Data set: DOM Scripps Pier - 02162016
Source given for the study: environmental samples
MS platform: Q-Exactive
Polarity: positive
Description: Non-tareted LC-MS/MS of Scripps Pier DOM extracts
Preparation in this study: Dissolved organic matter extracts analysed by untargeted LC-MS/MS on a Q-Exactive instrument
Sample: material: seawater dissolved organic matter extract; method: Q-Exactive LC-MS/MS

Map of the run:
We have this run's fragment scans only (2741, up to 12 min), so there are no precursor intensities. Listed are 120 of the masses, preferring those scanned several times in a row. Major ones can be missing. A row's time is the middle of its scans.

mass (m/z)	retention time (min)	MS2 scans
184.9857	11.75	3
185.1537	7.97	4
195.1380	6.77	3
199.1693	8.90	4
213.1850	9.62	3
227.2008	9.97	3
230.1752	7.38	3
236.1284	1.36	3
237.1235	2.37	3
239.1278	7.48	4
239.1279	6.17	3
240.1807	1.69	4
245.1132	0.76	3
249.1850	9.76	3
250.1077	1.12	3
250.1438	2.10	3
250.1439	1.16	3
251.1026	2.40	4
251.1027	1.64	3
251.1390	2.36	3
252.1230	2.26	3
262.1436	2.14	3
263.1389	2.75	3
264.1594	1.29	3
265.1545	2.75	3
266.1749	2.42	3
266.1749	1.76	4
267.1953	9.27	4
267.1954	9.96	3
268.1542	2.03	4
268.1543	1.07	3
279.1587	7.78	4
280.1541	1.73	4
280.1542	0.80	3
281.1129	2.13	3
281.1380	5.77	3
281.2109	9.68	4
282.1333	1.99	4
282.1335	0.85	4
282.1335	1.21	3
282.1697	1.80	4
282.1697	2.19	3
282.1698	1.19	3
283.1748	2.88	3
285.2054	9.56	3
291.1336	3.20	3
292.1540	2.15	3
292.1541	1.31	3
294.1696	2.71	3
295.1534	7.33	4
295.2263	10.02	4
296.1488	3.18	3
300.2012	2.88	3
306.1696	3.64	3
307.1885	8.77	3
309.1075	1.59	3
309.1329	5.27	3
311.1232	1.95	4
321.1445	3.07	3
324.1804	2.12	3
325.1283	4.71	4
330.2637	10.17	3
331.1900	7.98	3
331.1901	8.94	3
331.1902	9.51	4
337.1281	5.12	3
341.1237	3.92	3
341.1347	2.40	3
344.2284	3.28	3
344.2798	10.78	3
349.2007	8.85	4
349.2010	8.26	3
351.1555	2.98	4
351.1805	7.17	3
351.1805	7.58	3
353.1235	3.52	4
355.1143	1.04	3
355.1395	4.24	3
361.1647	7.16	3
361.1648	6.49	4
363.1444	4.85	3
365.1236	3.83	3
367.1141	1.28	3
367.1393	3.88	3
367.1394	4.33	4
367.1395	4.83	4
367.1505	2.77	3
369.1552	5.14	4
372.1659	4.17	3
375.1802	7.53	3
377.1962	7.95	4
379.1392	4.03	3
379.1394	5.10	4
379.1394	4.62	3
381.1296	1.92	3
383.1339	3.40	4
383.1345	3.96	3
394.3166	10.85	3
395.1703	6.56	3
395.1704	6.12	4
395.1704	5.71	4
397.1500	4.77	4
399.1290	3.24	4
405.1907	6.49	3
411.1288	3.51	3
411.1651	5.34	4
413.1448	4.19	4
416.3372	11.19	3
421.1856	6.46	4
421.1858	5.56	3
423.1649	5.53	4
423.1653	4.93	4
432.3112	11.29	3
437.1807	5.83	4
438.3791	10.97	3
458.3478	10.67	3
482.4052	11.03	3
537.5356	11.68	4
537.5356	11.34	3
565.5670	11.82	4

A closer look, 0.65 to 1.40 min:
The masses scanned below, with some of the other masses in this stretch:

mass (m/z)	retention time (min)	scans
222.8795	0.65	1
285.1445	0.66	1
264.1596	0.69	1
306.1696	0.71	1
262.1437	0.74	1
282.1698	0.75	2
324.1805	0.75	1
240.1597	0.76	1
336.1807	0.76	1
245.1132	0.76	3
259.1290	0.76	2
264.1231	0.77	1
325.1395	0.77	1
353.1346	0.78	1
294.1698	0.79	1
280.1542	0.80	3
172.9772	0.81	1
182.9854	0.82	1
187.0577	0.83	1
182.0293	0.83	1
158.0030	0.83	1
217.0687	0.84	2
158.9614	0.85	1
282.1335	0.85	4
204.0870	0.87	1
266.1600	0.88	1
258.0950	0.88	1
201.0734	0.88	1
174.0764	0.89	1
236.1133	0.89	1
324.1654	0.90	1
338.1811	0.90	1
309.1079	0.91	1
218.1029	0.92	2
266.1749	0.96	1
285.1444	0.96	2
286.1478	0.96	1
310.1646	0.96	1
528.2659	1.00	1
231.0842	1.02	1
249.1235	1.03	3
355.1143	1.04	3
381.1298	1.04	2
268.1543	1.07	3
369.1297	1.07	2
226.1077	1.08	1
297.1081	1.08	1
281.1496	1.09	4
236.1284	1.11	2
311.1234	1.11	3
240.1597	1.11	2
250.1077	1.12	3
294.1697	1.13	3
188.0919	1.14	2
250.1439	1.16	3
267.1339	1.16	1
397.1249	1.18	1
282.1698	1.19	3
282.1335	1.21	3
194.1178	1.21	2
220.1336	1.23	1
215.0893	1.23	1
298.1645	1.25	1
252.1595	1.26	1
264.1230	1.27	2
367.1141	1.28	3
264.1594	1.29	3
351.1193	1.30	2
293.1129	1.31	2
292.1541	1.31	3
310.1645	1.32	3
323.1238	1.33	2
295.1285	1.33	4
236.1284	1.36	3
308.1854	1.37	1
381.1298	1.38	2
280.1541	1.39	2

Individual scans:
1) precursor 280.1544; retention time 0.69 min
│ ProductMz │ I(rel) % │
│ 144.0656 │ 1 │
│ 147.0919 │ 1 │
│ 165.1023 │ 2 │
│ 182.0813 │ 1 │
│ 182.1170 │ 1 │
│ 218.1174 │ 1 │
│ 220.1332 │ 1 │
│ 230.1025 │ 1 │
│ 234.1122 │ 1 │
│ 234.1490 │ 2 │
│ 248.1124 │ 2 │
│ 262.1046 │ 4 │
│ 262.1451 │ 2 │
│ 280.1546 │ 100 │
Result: Ion formula probably C15H22NO4+. A better scan would help confirm this.
Peaks:
  144.0656: C6H10NO3+
  182.0813: C9H12NO3+ loss of C6H10O
  182.1170: C10H16NO2+ loss of C5H6O2
  218.1174: C13H16NO2+ loss of C2H6O2
  220.1332: C13H18NO2+ loss of C2H4O2
  234.1122: C13H16NO3+ loss of C2H6O
  234.1490: C14H20NO2+ loss of CH2O2
  262.1451: C15H20NO3+ loss of H2O
  280.1546: C15H22NO4+ precursor

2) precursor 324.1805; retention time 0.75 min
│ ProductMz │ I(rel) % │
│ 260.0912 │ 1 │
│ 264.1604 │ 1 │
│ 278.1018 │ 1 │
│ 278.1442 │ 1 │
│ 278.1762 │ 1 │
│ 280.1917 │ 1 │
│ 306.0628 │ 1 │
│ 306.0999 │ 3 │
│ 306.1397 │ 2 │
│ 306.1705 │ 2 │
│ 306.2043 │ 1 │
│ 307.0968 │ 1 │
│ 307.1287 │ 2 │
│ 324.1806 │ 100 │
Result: Ion formula probably C17H26NO5+.

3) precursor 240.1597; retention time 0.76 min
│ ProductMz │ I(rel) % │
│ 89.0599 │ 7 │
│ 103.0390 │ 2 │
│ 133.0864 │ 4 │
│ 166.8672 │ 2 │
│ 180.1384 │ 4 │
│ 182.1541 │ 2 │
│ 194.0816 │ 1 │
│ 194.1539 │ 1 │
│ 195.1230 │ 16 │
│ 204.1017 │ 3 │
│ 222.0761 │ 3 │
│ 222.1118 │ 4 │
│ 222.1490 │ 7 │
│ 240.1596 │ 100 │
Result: Ion formula probably C13H22NO3+.

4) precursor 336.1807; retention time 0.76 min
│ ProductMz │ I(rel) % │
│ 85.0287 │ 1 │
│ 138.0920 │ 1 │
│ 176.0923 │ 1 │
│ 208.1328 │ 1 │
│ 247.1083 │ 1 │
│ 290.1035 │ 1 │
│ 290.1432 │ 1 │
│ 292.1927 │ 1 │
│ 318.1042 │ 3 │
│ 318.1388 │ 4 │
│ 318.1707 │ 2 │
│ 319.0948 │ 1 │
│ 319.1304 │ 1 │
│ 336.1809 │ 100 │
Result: Ion formula probably C18H26NO5+.

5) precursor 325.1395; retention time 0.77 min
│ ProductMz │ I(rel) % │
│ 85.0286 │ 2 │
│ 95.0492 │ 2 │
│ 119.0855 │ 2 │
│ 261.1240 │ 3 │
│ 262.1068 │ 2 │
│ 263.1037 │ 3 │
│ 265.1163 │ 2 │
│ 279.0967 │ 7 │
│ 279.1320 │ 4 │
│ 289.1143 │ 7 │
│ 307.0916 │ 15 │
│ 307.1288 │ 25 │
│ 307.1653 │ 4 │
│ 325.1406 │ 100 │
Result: Likely formula C15H20N2O6 ([M+H]+, ion C15H21N2O6+).

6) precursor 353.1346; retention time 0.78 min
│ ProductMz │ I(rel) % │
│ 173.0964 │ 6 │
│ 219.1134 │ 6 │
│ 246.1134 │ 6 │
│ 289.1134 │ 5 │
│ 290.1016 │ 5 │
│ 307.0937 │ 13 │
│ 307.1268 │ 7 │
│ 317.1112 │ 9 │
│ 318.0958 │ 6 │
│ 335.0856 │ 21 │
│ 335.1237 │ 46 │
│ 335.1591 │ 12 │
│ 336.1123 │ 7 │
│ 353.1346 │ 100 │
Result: Ion formula probably C16H21N2O7+. This spectrum alone may not be enough to confirm it.
Peaks:
  173.0964: C12H13O+
  219.1134: C12H15N2O2+
  246.1134: C14H16NO3+
  290.1016: C15H16NO5+ loss of CH5NO2
  307.0937: C14H15N2O6+ loss of C2H6O
  335.1237: C16H19N2O6+ loss of H2O
  353.1346: C16H21N2O7+ precursor

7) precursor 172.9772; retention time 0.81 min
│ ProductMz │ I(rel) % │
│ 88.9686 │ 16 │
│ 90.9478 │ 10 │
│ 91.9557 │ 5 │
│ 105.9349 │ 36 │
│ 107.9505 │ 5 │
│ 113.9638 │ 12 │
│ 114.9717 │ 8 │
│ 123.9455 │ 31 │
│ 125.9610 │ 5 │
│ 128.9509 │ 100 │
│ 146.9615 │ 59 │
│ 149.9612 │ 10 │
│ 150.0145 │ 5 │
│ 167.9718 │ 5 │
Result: Reads as inorganic or metal-containing ion.

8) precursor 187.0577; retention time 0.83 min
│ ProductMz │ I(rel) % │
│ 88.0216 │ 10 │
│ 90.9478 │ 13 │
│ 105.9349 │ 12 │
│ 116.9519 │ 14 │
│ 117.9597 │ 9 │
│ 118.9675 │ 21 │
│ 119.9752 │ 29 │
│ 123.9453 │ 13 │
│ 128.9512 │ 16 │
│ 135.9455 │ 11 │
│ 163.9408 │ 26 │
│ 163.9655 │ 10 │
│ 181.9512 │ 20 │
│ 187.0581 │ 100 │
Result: Ion formula probably C6H12NaO5+. A better scan would help confirm this. Much of the strong signal is not assigned to this ion.

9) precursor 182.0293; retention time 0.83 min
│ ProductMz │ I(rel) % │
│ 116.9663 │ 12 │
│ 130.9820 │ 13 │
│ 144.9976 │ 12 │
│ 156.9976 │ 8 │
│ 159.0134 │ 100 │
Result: Reads as inorganic or metal-containing ion. A better scan would help confirm this.

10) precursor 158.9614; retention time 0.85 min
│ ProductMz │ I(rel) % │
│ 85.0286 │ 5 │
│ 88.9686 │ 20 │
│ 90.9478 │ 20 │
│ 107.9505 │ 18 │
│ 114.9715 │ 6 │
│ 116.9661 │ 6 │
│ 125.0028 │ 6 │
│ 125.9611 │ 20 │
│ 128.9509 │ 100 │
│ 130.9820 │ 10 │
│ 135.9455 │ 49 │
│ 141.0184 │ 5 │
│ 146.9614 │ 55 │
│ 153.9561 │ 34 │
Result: Reads as salt cluster ion.

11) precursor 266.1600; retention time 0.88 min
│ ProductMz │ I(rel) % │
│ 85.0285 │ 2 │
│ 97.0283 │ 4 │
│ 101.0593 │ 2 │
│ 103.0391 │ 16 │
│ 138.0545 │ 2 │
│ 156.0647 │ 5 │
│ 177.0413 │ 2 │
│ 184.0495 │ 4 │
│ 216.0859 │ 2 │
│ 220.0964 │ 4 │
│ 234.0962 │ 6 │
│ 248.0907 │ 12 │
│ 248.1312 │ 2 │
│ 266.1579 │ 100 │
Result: Low-mass fragments fit 103.0391 C4H7O3+.

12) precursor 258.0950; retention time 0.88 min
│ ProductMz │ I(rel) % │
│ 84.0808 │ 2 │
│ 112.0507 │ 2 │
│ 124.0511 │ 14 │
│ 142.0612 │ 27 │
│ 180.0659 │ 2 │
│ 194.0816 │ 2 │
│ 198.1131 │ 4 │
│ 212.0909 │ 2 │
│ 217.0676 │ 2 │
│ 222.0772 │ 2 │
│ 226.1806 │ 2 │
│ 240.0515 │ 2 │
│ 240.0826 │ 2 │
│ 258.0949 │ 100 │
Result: [M+Na]+ of C9H17NO6; probably Methyl 2-acetamido-2-deoxy-glucopyranoside, COC1OC(CO)C(O)C(O)C1NC(C)=O or a near isomer. Class: Organooxygen compounds. This ion alone may not settle the call.
Peaks:
  84.0808: C5H10N+
  124.0511: C7H8O2+•
  180.0659: C9H10NO3+
  217.0676: C7H14NaO6+ loss of C2H3N
  258.0949: C9H17NNaO6+ precursor

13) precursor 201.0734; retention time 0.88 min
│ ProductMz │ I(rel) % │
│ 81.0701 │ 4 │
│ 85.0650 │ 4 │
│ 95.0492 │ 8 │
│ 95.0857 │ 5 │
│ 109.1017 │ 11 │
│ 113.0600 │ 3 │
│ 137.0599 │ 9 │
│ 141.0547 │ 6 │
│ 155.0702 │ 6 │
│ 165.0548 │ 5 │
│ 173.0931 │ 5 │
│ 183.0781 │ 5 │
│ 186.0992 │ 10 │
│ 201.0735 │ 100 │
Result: Likely formula C7H14O5 ([M+Na]+, ion C7H14NaO5+).

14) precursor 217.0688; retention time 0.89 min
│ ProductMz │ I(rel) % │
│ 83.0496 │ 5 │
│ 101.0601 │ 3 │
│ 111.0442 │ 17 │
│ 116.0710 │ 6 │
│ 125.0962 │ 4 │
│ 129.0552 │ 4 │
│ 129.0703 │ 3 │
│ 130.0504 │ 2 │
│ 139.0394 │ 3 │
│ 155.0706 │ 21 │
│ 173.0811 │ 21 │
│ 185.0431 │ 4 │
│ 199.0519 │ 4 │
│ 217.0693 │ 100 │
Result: Ion formula probably C7H14NaO6+. A better scan would help confirm this.

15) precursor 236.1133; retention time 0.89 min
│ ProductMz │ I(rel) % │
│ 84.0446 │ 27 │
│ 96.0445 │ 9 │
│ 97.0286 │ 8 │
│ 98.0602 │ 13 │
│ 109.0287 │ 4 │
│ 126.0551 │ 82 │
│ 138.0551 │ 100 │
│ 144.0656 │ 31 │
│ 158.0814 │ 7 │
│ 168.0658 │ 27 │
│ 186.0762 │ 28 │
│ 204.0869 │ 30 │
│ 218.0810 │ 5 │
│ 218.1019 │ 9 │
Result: Elutes with scan 12, and together they fit one molecule, C9H17NO6, as [M+Na]+ there and [M+H]+ here. [M+H]+ of C9H17NO6; probably Methyl 2-acetamido-2-deoxy-glucopyranoside, COC1OC(CO)C(O)C(O)C1NC(C)=O or a near isomer. Class: Organooxygen compounds.
Peaks:
  84.0446: C4H6NO+
  96.0445: C5H6NO+
  97.0286: C5H5O2+
  98.0602: C5H8NO+
  109.0287: C6H5O2+
  126.0551: C6H8NO2+
  138.0551: C7H8NO2+
  144.0656: C6H10NO3+ loss of C3H8O3
  158.0814: C7H12NO3+ loss of C2H6O3
  168.0658: C8H10NO3+
  186.0762: C8H12NO4+
  204.0869: C8H14NO5+ loss of CH4O
  218.1019: C9H16NO5+ loss of H2O

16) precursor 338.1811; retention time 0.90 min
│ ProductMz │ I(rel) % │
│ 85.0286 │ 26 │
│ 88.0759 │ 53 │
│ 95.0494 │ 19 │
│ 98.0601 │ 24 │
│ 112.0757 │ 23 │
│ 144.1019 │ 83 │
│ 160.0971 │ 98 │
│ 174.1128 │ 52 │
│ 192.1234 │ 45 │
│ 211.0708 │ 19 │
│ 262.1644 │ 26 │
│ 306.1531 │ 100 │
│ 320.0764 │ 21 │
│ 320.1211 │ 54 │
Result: Likely formula C14H27NO8 ([M+H]+, ion C14H28NO8+).
Peaks:
  85.0286: C4H5O2+
  88.0759: C4H10NO+
  95.0494: C6H7O+
  98.0601: C5H8NO+
  112.0757: C6H10NO+
  144.1019: C7H14NO2+
  160.0971: C7H14NO3+
  174.1128: C8H16NO3+
  192.1234: C8H18NO4+
  262.1644: C12H24NO5+ loss of C2H4O3

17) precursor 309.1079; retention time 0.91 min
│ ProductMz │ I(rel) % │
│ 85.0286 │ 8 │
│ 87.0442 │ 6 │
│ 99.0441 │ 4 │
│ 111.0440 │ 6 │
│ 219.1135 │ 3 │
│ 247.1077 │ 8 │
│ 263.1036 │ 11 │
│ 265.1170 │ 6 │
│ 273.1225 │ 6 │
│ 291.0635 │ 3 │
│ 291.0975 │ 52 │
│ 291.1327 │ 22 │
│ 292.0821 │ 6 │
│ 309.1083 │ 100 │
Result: Likely formula C14H16N2O6 ([M+H]+, ion C14H17N2O6+).
Peaks:
  85.0286: C4H5O2+
  87.0442: C4H7O2+
  99.0441: C5H7O2+
  111.0440: C6H7O2+
  219.1135: C12H15N2O2+ loss of C2H2O4
  247.1077: C13H15N2O3+ loss of CH2O3
  263.1036: C13H15N2O4+ loss of CH2O2
  291.0975: C14H15N2O5+ loss of H2O
  292.0821: C14H14NO6+ loss of NH3
  309.1083: C14H17N2O6+ precursor

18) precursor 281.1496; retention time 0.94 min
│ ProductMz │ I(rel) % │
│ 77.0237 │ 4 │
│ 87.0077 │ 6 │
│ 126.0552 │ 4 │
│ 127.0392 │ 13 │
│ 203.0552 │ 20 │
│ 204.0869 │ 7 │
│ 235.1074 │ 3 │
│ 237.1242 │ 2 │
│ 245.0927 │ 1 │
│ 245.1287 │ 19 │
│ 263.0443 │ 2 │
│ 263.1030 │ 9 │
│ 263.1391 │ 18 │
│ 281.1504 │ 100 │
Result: Ion formula probably C14H21N2O4+. A better scan would help confirm this.
Peaks:
  77.0237: C2H5O3+
  87.0077: C3H3O3+
  126.0552: C6H8NO2+
  127.0392: C6H7O3+
  235.1074: C12H15N2O3+ loss of C2H6O
  237.1242: C12H17N2O3+ loss of C2H4O
  245.1287: C14H17N2O2+ loss of 2 H2O
  263.1391: C14H19N2O3+ loss of H2O
  281.1504: C14H21N2O4+ precursor

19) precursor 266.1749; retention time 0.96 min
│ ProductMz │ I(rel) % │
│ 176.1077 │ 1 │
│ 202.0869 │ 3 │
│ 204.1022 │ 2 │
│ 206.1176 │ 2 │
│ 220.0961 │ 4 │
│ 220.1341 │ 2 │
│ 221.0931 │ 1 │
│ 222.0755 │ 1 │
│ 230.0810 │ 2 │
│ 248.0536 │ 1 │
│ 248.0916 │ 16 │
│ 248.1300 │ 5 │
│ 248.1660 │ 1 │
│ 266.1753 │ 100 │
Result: Ion formula probably C15H24NO3+. A better scan would help confirm this.

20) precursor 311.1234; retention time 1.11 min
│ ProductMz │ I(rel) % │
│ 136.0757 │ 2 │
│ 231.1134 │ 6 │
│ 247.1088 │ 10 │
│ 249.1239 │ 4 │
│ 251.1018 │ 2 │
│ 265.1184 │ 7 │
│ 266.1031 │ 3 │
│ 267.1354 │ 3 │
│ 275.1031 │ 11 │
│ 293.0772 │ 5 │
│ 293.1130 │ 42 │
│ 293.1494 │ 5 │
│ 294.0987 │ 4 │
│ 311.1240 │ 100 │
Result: Likely formula C14H18N2O6 ([M+H]+, ion C14H19N2O6+).
Peaks:
  136.0757: C8H10NO+
  231.1134: C13H15N2O2+ loss of CH4O4
  247.1088: C13H15N2O3+ loss of CH2O2 + H2O
  249.1239: C13H17N2O3+ loss of CH2O3
  265.1184: C13H17N2O4+ loss of CH2O2
  266.1031: C13H16NO5+ loss of CH3NO
  275.1031: C14H15N2O4+ loss of 2 H2O
  293.1130: C14H17N2O5+ loss of H2O
  294.0987: C14H16NO6+ loss of NH3
  311.1240: C14H19N2O6+ precursor

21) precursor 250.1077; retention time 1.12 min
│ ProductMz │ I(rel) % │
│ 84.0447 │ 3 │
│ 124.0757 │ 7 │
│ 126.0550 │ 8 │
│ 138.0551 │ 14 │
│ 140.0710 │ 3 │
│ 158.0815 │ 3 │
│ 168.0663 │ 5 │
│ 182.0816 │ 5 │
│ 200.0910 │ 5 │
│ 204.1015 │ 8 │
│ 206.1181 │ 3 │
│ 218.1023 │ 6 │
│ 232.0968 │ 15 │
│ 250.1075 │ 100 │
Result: The ion is C13H16NO4+.
Peaks:
  84.0447: C4H6NO+
  124.0757: C7H10NO+
  126.0550: C6H8NO2+
  138.0551: C7H8NO2+
  140.0710: C7H10NO2+
  158.0815: C7H12NO3+ loss of C6H4O
  168.0663: C8H10NO3+ loss of C5H6O
  182.0816: C9H12NO3+ loss of C4H4O
  200.0910: C9H14NO4+ loss of C4H2
  204.1015: C12H14NO2+ loss of CH2O2
  206.1181: C12H16NO2+ loss of CO2
  232.0968: C13H14NO3+ loss of H2O
  250.1075: C13H16NO4+ precursor

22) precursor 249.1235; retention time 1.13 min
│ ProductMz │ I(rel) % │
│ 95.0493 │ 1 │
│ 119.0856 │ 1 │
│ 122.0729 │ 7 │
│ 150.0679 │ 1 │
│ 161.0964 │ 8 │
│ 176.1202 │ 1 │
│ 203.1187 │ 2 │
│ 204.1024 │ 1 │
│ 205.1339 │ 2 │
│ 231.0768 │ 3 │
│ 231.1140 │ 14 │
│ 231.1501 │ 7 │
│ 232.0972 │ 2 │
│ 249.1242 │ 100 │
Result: Ion formula probably C13H17N2O3+.
Peaks:
  95.0493: C6H7O+
  119.0856: C9H11+
  122.0729: C8H10O+•
  161.0964: C11H13O+ loss of C2H4N2O2
  203.1187: C12H15N2O+ loss of CH2O2
  204.1024: C12H14NO2+ loss of CH3NO
  205.1339: C12H17N2O+ loss of CO2
  231.1140: C13H15N2O2+ loss of H2O
  232.0972: C13H14NO3+ loss of NH3
  249.1242: C13H17N2O3+ precursor

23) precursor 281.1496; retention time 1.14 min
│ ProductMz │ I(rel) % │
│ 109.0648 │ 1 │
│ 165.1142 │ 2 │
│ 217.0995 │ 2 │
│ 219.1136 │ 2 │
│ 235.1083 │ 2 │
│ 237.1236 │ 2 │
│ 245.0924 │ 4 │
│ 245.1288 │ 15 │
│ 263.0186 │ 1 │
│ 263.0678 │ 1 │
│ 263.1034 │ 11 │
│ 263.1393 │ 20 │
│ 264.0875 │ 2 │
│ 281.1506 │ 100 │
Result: The ion is C14H21N2O4+.
Peaks:
  109.0648: C7H9O+
  219.1136: C12H15N2O2+ loss of C2H6O2
  235.1083: C12H15N2O3+ loss of C2H6O
  237.1236: C12H17N2O3+ loss of C2H4O
  245.1288: C14H17N2O2+ loss of 2 H2O
  263.1393: C14H19N2O3+ loss of H2O
  281.1506: C14H21N2O4+ precursor

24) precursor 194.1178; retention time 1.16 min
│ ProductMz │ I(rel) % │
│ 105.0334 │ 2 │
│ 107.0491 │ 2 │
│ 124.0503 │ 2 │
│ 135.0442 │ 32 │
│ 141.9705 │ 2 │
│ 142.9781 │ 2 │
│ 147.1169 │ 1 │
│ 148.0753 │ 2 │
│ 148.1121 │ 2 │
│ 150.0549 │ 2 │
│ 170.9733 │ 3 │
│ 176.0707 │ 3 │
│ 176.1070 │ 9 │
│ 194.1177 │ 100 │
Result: The ion is C11H16NO2+.
Peaks:
  105.0334: C7H5O+ loss of C4H11NO
  107.0491: C7H7O+ loss of C4H9NO
  135.0442: C8H7O2+ loss of C3H9N
  148.0753: C9H10NO+ loss of C2H6O
  148.1121: C10H14N+ loss of CH2O2
  150.0549: C8H8NO2+ loss of C3H8
  176.1070: C11H14NO+ loss of H2O
  194.1177: C11H16NO2+ precursor

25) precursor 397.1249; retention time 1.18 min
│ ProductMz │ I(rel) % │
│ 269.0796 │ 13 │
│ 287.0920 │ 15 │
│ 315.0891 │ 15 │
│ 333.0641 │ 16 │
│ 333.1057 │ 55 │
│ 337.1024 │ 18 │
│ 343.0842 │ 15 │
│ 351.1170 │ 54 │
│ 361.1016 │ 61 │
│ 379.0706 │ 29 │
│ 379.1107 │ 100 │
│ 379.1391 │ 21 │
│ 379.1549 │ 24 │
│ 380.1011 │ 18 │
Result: Unassigned.

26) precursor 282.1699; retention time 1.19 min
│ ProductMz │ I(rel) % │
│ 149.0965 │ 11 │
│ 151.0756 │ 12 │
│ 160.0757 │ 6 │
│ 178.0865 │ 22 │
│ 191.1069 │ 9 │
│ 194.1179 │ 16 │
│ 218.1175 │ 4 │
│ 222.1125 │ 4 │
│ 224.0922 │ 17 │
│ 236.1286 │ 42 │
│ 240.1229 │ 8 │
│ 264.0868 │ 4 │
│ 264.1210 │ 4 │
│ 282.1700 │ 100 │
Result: The ion is C15H24NO4+.
Peaks:
  149.0965: C10H13O+
  151.0756: C9H11O2+
  178.0865: C10H12NO2+
  191.1069: C12H15O2+ loss of C3H9NO2
  194.1179: C11H16NO2+ loss of C4H8O2
  218.1175: C13H16NO2+
  222.1125: C12H16NO3+ loss of C3H8O
  224.0922: C11H14NO4+ loss of C4H10
  236.1286: C13H18NO3+ loss of C2H6O
  240.1229: C12H18NO4+ loss of C3H6
  282.1700: C15H24NO4+ precursor

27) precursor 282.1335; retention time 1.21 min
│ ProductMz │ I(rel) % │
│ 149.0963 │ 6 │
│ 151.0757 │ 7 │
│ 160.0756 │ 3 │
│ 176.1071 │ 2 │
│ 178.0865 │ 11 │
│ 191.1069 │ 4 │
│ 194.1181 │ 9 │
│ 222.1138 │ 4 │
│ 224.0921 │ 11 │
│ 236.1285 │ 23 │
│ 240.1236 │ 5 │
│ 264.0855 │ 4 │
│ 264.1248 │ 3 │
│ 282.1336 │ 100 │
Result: Likely formula C14H19NO5 ([M+H]+, ion C14H20NO5+). Class: Carboxylic acids and derivatives.
Peaks:
  149.0963: C10H13O+
  151.0757: C9H11O2+
  160.0756: C10H10NO+
  176.1071: C11H14NO+
  178.0865: C10H12NO2+
  191.1069: C12H15O2+ loss of C2H5NO3
  194.1181: C11H16NO2+ loss of C3H4O3
  224.0921: C11H14NO4+ loss of C3H6O
  236.1285: C13H18NO3+ loss of CH2O2
  240.1236: C12H18NO4+ loss of C2H2O
  282.1336: C14H20NO5+ precursor
Chance of each structure for C14H19NO5 [M+H]+:
  0.22 CC(=O)C=CC=C(C)C1CNC(C(=O)O)C1CC(=O)O (in silico)
  0.78 none of these

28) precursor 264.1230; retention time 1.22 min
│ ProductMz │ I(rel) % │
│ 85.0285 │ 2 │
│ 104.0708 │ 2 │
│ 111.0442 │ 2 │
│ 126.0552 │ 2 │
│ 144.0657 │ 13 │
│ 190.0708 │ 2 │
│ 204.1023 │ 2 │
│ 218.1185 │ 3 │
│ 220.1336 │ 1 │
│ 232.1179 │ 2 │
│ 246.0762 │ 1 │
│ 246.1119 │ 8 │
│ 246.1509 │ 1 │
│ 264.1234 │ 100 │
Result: The ion is C14H18NO4+.
Peaks:
  85.0285: C4H5O2+
  104.0708: C4H10NO2+
  111.0442: C6H7O2+
  126.0552: C6H8NO2+
  144.0657: C6H10NO3+
  204.1023: C12H14NO2+ loss of C2H4O2
  218.1185: C13H16NO2+ loss of CH2O2
  220.1336: C13H18NO2+ loss of CO2
  246.1119: C14H16NO3+ loss of H2O
  264.1234: C14H18NO4+ precursor

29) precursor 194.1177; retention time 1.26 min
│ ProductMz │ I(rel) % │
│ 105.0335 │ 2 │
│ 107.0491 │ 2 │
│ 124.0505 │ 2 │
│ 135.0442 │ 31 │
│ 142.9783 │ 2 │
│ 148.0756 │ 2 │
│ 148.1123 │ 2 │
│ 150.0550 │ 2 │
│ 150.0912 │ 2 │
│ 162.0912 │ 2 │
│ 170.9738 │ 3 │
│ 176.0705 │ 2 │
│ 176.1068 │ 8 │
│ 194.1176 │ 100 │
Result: The ion is C11H16NO2+.
Peaks:
  105.0335: C7H5O+ loss of C4H11NO
  107.0491: C7H7O+ loss of C4H9NO
  135.0442: C8H7O2+ loss of C3H9N
  148.0756: C9H10NO+ loss of C2H6O
  148.1123: C10H14N+ loss of CH2O2
  150.0550: C8H8NO2+ loss of C3H8
  150.0912: C9H12NO+ loss of C2H4O
  162.0912: C10H12NO+ loss of CH4O
  176.1068: C11H14NO+ loss of H2O
  194.1176: C11H16NO2+ precursor

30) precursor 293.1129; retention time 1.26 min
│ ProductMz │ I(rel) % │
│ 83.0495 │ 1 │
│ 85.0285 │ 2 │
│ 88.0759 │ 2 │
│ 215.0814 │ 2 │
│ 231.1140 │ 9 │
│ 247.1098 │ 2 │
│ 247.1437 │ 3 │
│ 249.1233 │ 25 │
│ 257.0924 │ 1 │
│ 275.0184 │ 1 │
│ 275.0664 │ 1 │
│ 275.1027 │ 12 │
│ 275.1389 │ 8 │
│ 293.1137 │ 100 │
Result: Ion formula probably C14H17N2O5+. A better scan would help confirm this.
Peaks:
  83.0495: C5H7O+
  85.0285: C4H5O2+
  88.0759: C4H10NO+
  215.0814: C12H11N2O2+ loss of C2H6O3
  231.1140: C13H15N2O2+ loss of CH2O3
  249.1233: C13H17N2O3+ loss of CO2
  257.0924: C14H13N2O3+ loss of 2 H2O
  275.1027: C14H15N2O4+ loss of H2O
  293.1137: C14H17N2O5+ precursor

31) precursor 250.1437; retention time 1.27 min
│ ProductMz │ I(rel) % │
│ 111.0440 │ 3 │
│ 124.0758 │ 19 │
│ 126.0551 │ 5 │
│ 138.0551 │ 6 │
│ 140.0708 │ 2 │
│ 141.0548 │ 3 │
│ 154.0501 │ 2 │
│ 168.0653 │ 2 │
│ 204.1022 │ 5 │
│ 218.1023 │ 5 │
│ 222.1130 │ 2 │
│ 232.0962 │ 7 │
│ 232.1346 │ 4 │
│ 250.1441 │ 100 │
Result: The ion is C14H20NO3+.
Peaks:
  111.0440: C6H7O2+
  124.0758: C7H10NO+
  126.0551: C6H8NO2+
  138.0551: C7H8NO2+
  140.0708: C7H10NO2+
  141.0548: C7H9O3+
  154.0501: C7H8NO3+ loss of C7H12
  168.0653: C8H10NO3+ loss of C6H10
  204.1022: C12H14NO2+ loss of C2H6O
  222.1130: C12H16NO3+ loss of C2H4
  250.1441: C14H20NO3+ precursor

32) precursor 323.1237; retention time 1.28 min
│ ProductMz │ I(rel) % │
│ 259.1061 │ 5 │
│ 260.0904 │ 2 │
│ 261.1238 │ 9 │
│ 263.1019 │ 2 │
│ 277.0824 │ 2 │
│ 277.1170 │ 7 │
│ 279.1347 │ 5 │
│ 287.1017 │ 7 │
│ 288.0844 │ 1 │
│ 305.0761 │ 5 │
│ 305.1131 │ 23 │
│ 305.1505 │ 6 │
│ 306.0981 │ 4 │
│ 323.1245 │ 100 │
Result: The ion is C15H19N2O6+.
Peaks:
  259.1061: C11H17NO6+•
  261.1238: C14H17N2O3+ loss of CH2O3
  277.0824: C13H13N2O5+ loss of C2H6O
  279.1347: C14H19N2O4+ loss of CO2
  305.1131: C15H17N2O5+ loss of H2O
  306.0981: C15H16NO6+ loss of NH3
  323.1245: C15H19N2O6+ precursor

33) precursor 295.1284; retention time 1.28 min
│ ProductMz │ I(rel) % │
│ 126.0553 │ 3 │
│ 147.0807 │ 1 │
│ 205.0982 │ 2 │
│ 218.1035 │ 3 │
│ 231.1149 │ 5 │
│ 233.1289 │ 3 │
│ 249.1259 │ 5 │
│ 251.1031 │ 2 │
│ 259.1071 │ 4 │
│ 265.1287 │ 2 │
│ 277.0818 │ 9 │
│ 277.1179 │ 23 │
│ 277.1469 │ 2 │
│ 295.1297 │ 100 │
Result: The ion is C14H19N2O5+.
Peaks:
  126.0553: C6H8NO2+
  147.0807: C10H11O+
  205.0982: C11H13N2O2+ loss of C3H6O3
  218.1035: C9H16NO5+ loss of C5H3N
  233.1289: C13H17N2O2+ loss of CH2O3
  251.1031: C12H15N2O4+ loss of C2H4O
  259.1071: C14H15N2O3+ loss of 2 H2O
  277.1179: C14H17N2O4+ loss of H2O
  295.1297: C14H19N2O5+ precursor

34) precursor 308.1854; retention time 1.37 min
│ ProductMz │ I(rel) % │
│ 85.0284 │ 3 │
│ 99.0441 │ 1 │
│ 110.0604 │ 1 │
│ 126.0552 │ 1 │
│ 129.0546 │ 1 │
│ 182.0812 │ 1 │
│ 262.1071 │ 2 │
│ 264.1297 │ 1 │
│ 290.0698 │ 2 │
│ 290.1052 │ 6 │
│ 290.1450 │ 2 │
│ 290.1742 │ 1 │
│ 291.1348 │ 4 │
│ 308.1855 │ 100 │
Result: Ion formula probably C17H26NO4+.

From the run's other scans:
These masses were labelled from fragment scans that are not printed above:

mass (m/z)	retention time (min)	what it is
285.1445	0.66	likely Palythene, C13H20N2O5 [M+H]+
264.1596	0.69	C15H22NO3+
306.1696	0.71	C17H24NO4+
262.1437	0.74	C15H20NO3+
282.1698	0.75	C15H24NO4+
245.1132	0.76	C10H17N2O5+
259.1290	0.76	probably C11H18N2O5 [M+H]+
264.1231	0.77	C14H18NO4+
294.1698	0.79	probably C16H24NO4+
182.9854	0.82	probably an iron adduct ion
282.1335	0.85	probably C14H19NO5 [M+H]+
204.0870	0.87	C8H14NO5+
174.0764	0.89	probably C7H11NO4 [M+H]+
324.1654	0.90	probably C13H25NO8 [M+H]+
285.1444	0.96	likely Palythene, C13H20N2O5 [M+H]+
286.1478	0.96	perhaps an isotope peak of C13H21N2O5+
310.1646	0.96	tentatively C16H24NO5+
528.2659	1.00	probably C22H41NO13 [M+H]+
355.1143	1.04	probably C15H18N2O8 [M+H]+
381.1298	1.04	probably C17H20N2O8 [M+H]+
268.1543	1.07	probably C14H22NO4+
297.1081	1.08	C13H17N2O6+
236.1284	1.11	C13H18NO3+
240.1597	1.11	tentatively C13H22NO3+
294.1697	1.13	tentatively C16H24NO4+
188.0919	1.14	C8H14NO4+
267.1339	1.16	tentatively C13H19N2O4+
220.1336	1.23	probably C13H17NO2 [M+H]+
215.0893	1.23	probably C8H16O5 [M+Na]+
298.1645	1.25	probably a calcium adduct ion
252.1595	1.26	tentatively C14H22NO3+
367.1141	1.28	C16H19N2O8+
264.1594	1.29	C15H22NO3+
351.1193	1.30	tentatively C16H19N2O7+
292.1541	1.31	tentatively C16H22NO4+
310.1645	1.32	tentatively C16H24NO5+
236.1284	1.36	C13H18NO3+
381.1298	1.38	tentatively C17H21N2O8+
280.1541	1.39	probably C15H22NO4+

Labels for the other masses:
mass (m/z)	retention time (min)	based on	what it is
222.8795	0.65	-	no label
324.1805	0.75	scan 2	tentatively C17H26NO5+
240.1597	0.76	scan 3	tentatively C13H22NO3+
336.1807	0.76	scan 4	tentatively C18H26NO5+
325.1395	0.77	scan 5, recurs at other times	probably C15H20N2O6 [M+H]+ (perhaps background, or a peak's tail)
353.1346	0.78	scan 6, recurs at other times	tentatively C16H21N2O7+ (perhaps background, or a peak's tail)
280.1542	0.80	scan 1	tentatively C15H22NO4+
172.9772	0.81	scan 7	probably an inorganic or metal-containing ion
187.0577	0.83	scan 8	tentatively C6H12NaO5+ (the spectrum may be mixed)
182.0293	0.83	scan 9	probably an inorganic or metal-containing ion
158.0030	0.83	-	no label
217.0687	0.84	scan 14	tentatively C7H14NaO6+
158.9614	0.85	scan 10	probably a salt cluster ion
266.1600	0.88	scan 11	no label
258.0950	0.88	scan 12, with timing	probably [M+Na]+ of the molecule that gives 236.1133 (likely Methyl 2-acetamido-2-deoxy-glucopyranoside or an isomer)
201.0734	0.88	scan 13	probably C7H14O5 [M+Na]+
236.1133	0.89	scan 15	likely Methyl 2-acetamido-2-deoxy-glucopyranoside or an isomer, C9H17NO6 [M+H]+
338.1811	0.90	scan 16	probably C14H27NO8 [M+H]+
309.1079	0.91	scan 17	probably C14H16N2O6 [M+H]+
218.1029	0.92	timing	probably [M+H-H2O]+ of the molecule that gives 236.1133 (likely Methyl 2-acetamido-2-deoxy-glucopyranoside or an isomer)
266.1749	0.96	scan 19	tentatively C15H24NO3+
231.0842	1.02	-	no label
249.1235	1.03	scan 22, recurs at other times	tentatively C13H17N2O3+ (perhaps background, or a peak's tail)
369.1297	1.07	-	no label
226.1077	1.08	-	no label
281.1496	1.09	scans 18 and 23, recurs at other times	tentatively C14H21N2O4+ (perhaps background, or a peak's tail)
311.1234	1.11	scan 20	probably C14H18N2O6 [M+H]+
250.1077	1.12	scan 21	C13H16NO4+
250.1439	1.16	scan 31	C14H20NO3+
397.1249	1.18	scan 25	no label
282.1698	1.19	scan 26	C15H24NO4+
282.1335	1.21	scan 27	probably C14H19NO5 [M+H]+
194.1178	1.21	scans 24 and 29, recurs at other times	C11H16NO2+ (perhaps background, or a peak's tail)
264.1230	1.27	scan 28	C14H18NO4+
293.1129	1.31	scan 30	tentatively C14H17N2O5+
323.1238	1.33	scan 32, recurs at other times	C15H19N2O6+ (perhaps background, or a peak's tail)
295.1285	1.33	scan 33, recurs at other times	C14H19N2O5+ (perhaps background, or a peak's tail)
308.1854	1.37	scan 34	tentatively C17H26NO4+

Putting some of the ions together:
- At 0.89 min, 3 masses probably come from one molecule, likely Methyl 2-acetamido-2-deoxy-glucopyranoside or an isomer (C9H17NO6): 236.1133 [M+H]+, 258.0950 [M+Na]+ and 218.1029 [M+H-H2O]+.